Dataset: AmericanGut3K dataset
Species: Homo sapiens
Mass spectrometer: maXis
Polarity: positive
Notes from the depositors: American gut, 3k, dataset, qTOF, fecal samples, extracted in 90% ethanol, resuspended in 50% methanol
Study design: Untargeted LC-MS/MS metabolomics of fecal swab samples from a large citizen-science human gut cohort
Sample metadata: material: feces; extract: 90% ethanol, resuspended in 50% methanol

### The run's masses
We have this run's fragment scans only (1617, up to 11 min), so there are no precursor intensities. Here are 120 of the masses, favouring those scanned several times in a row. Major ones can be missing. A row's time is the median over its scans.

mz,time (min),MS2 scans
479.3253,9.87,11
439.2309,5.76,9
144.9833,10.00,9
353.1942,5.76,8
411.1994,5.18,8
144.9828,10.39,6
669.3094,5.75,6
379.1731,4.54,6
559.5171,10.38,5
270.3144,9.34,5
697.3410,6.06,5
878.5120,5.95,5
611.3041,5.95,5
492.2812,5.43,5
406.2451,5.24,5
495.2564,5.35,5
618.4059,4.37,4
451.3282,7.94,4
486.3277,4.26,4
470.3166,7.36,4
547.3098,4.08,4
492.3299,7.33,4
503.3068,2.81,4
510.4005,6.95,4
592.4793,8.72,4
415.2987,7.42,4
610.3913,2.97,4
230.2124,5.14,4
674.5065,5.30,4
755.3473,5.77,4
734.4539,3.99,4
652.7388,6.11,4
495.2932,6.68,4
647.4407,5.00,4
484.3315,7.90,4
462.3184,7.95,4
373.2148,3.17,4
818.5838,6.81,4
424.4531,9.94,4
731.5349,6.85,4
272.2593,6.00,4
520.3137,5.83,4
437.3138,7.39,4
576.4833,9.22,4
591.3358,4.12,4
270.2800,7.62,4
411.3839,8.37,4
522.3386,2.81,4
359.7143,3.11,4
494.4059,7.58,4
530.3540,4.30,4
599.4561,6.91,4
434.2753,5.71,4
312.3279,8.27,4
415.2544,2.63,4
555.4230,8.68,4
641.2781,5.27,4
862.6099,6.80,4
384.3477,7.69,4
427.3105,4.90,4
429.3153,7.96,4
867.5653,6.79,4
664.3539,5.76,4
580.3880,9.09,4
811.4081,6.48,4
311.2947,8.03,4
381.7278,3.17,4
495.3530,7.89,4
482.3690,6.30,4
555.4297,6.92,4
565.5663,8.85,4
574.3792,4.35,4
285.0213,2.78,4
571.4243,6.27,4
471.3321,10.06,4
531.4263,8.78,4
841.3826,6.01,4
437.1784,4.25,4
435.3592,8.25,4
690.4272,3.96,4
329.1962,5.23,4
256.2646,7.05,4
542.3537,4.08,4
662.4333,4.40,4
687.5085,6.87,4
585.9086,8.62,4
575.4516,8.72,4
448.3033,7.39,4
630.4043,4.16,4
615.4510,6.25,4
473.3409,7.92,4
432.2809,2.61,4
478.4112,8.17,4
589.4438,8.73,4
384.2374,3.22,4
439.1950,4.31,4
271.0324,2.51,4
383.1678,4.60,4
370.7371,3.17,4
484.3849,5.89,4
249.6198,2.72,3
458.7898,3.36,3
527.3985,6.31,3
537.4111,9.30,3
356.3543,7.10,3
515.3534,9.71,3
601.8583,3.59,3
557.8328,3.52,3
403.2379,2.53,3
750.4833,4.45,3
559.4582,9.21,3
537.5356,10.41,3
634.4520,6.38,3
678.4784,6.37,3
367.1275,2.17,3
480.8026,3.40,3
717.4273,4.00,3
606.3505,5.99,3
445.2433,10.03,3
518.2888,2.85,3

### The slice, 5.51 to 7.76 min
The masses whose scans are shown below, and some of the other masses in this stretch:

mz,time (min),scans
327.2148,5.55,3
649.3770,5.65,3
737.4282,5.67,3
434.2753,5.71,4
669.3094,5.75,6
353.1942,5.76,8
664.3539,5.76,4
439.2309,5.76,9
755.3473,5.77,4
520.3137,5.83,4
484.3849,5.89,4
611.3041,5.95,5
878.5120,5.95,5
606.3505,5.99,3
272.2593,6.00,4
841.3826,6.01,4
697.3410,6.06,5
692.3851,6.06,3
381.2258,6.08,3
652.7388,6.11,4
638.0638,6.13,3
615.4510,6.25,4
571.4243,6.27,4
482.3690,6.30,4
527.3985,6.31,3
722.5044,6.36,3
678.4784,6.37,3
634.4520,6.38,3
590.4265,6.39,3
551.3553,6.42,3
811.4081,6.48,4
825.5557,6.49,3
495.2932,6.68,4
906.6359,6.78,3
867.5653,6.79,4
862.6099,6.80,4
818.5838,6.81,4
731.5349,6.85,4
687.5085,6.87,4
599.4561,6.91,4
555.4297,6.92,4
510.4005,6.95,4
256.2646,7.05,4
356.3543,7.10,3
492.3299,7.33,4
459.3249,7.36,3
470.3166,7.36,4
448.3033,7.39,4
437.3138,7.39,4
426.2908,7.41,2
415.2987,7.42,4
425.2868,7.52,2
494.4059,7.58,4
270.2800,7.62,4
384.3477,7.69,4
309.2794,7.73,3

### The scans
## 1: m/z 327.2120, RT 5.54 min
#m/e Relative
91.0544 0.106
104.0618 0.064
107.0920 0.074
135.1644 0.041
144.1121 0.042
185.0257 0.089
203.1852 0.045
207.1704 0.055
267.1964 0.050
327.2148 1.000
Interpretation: Tentative composition C16H32NaO5+. This ion alone may not settle the call.

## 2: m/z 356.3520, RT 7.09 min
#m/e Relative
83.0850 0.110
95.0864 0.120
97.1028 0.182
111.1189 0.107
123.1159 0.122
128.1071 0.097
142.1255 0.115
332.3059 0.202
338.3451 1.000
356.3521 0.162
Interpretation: Tentative composition C22H46NO2+.

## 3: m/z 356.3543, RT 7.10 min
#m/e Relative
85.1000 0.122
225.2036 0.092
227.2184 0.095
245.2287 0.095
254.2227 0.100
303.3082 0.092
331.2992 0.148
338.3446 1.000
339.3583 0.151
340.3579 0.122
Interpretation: Tentative composition C22H46NO2+.

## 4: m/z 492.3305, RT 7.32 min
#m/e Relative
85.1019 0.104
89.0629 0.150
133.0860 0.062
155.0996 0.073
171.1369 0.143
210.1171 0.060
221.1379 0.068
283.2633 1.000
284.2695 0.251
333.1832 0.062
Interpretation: Tentative composition C28H46NO6+. This scan alone may not settle the call. Estimated probability 0.73.
Peaks:
- 283.2633: C18H35O2+
- 171.1369: C10H19O2+
- 85.1019: C6H13+

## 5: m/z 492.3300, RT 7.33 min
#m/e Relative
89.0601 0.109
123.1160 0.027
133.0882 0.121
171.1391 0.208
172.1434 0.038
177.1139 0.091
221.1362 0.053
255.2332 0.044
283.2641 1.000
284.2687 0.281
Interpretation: Tentative composition C28H46NO6+. This scan alone may not settle the call. Estimated probability 0.68.
Peaks:
- 283.2641: C18H35O2+

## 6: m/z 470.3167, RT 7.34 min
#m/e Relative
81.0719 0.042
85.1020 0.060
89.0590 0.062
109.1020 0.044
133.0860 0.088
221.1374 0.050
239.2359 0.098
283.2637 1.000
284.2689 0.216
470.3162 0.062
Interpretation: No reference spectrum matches. No formula scored well. Small ions: 89.0590 C4H9O2+, 85.1020 C6H13+.

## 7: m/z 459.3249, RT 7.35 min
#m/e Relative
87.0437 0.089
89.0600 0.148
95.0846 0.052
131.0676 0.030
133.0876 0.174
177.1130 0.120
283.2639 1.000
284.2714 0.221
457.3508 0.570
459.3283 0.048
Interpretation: Tentative composition C27H43N2O4+. This scan alone may not settle the call. Estimated probability 0.58.
Peaks:
- 283.2639: C18H35O2+
- 95.0846: C7H11+
- 87.0437: C4H7O2+

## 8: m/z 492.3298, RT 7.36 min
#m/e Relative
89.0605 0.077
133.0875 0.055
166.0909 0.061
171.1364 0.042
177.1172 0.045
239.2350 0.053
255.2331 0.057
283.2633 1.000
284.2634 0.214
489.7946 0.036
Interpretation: Tentative composition C28H46NO6+. This scan alone may not settle the call. Estimated probability 0.74.
Peaks:
- 283.2633: C18H35O2+
- 239.2350: C16H31O+

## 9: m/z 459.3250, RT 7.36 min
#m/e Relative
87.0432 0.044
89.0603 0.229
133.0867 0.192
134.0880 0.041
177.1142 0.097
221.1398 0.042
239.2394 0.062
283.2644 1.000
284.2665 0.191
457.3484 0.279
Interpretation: Tentative composition C27H43N2O4+. This scan alone may not settle the call. Estimated probability 0.67.
Peaks:
- 283.2644: C18H35O2+
- 87.0432: C4H7O2+

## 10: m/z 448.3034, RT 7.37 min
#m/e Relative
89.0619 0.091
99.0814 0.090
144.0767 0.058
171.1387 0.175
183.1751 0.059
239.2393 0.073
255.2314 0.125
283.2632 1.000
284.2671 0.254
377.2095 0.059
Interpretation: Tentative composition C26H42NO5+. This scan alone may not settle the call. Estimated probability 0.85.
Peaks:
- 283.2632: C18H35O2+
- 255.2314: C16H31O2+
- 183.1751: C12H23O+
- 171.1387: C10H19O2+

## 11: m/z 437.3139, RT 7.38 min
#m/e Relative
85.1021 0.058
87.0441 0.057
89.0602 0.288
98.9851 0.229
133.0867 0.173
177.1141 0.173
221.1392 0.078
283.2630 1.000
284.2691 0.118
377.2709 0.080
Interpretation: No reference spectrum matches. No formula scored well. Small ions: 89.0602 C4H9O2+, 87.0441 C4H7O2+.

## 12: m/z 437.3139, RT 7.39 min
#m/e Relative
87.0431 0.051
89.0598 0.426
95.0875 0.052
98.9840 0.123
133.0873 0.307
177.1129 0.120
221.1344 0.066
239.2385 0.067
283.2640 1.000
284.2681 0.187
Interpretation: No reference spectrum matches. No formula scored well. Small ions: 89.0598 C4H9O2+, 87.0431 C4H7O2+.

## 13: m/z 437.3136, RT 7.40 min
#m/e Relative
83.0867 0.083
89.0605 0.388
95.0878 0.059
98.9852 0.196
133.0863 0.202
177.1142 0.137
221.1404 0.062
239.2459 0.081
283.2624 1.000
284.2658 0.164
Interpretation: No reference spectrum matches. No formula scored well. Small ions: 89.0605 C4H9O2+.

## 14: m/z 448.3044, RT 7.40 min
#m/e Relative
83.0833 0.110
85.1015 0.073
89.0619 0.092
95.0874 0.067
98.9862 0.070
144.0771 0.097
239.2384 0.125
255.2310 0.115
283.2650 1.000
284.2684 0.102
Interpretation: Tentative composition C26H42NO5+. This scan alone may not settle the call.

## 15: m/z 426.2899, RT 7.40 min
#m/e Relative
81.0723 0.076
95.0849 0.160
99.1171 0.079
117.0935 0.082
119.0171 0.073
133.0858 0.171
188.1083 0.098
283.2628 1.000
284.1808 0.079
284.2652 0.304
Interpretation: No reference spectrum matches. No formula scored well. Small ions: 99.1171 C7H15+, 95.0849 C7H11+.

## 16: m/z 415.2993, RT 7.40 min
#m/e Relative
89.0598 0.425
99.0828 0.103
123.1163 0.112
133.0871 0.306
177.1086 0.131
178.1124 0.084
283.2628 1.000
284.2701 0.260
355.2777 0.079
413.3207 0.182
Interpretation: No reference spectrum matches. No formula scored well. Small ions: 123.1163 C9H15+, 89.0598 C4H9O2+.

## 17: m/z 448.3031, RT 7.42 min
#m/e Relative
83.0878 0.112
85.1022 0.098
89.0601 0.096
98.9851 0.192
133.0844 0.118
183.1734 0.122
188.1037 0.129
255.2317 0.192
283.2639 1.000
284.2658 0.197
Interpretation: Tentative composition C26H42NO5+. This scan alone may not settle the call. Estimated probability 0.85.
Peaks:
- 283.2639: C18H35O2+
- 255.2317: C16H31O2+
- 183.1734: C12H23O+

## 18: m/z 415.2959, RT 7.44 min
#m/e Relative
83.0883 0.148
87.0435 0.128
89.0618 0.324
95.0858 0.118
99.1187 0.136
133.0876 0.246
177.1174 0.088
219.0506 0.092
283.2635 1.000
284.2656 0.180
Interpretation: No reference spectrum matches. No formula scored well. Small ions: 95.0858 C7H11+, 87.0435 C4H7O2+.

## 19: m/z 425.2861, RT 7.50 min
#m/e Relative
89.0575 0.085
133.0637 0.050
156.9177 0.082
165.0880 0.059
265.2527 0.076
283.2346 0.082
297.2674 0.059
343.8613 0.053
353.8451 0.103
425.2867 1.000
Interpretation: Tentative composition C22H42NaO6+. This scan alone may not settle the call.

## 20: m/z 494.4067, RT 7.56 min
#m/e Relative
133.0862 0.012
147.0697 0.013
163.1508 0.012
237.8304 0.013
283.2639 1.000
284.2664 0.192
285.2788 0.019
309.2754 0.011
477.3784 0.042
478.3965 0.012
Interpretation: Ion formula C26H56NO7+; adduct and structure open. Some main peaks are unassigned, so the spectrum may be mixed.

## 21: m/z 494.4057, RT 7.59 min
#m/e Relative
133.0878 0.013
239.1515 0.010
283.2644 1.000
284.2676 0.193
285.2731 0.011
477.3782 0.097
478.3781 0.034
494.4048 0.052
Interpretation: Ion formula C26H56NO7+; adduct and structure open. Some main peaks are unassigned, so the spectrum may be mixed.

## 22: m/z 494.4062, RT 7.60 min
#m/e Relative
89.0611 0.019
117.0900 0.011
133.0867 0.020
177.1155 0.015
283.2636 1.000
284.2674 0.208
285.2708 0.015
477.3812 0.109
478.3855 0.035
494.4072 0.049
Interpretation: Ion formula C26H56NO7+; adduct and structure open. Some main peaks are unassigned, so the spectrum may be mixed.

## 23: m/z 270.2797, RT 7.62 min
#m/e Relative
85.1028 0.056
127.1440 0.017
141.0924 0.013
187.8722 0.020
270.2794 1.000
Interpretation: Tentative composition C17H36NO+. This scan alone may not settle the call.

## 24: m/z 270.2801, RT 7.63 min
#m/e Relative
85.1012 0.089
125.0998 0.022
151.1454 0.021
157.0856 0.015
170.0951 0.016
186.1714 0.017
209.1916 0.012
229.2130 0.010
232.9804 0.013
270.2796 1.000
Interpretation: Ion formula C17H36NO+; adduct and structure open. This scan alone may not settle the call.

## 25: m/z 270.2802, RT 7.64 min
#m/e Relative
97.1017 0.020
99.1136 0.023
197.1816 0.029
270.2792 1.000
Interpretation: Ion formula C17H36NO+; adduct and structure open. This scan alone may not settle the call.

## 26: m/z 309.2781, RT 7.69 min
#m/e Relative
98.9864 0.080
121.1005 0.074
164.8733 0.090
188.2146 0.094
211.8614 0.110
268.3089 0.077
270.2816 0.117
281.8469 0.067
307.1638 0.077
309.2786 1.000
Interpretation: Tentative composition C20H37O2+. This scan alone may not settle the call.

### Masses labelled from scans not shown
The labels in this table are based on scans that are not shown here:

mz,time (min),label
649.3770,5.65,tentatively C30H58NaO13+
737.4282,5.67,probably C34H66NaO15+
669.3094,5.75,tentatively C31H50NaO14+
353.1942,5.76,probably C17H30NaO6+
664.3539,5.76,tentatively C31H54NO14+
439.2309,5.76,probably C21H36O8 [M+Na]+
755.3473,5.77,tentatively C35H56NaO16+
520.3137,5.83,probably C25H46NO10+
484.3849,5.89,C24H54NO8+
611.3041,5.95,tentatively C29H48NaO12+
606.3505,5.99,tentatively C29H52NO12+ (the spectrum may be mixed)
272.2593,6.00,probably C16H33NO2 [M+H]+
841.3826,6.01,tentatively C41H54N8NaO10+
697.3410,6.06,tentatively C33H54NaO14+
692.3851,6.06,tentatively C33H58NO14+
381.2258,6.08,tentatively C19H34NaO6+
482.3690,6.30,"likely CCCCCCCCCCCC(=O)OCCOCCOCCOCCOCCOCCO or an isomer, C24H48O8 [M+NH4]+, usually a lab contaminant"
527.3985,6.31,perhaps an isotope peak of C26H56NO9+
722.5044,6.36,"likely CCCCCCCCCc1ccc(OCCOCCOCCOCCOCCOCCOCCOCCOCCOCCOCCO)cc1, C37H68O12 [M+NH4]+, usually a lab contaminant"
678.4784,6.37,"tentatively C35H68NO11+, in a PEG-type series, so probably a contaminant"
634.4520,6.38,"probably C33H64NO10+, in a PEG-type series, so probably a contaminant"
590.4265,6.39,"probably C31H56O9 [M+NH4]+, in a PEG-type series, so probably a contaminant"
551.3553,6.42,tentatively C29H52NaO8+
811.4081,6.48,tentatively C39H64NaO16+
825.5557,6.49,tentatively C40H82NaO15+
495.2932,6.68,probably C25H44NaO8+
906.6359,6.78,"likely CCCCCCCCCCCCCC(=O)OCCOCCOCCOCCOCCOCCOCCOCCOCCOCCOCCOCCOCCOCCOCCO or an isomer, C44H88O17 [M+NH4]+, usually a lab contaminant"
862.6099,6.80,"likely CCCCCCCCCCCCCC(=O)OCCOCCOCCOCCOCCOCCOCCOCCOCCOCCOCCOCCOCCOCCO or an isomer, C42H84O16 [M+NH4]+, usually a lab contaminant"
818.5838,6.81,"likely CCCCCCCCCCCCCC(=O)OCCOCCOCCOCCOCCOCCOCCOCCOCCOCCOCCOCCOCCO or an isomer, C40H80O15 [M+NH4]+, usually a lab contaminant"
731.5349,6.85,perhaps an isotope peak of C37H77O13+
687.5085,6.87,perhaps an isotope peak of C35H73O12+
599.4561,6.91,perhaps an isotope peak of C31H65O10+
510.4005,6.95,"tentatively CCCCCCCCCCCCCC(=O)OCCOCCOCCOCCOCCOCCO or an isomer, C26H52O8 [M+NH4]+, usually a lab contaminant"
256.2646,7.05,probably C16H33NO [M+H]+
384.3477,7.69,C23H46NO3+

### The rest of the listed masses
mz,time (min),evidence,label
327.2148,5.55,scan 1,tentatively C16H32NaO5+
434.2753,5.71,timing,probably [M+NH4]+ of the molecule that gives 439.2309 (C21H36O8)
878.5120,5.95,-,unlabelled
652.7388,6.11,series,"probably a PEG-type polymer or detergent, in a series with steps of C2H4O"
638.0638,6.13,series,"probably a PEG-type polymer or detergent, in a series with steps of C2H4O"
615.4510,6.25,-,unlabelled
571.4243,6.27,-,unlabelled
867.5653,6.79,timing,"probably [M+Na]+ of the molecule that gives 862.6099 (C42H84O16), usually a lab contaminant"
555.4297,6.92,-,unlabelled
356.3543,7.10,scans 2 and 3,tentatively C22H46NO2+
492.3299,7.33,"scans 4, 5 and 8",tentatively C28H46NO6+
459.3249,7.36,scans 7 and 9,tentatively C27H43N2O4+
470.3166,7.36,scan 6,unlabelled
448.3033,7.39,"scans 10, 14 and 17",tentatively C26H42NO5+
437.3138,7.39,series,"probably a PEG-type polymer or detergent, in a series with steps of C2H4O"
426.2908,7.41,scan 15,unlabelled
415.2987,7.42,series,"probably a PEG-type polymer or detergent, in a series with steps of C2H4O"
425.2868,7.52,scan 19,tentatively C22H42NaO6+
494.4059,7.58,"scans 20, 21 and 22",probably C26H56NO7+ (the spectrum may be mixed)
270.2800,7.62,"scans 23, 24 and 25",tentatively C17H36NO+
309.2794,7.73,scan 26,tentatively C20H37O2+

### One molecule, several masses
- At 5.76 min, 2 masses probably come from one molecule, C21H36O8: 439.2309 [M+Na]+ and 434.2753 [M+NH4]+.
- At 6.80 min, 2 masses probably come from one molecule, likely CCCCCCCCCCCCCC(=O)OCCOCCOCCOCCOCCOCCOCCOCCOCCOCCOCCOCCOCCOCCO or an isomer (C42H84O16), usually a lab contaminant: 862.6099 [M+NH4]+ and 867.5653 [M+Na]+.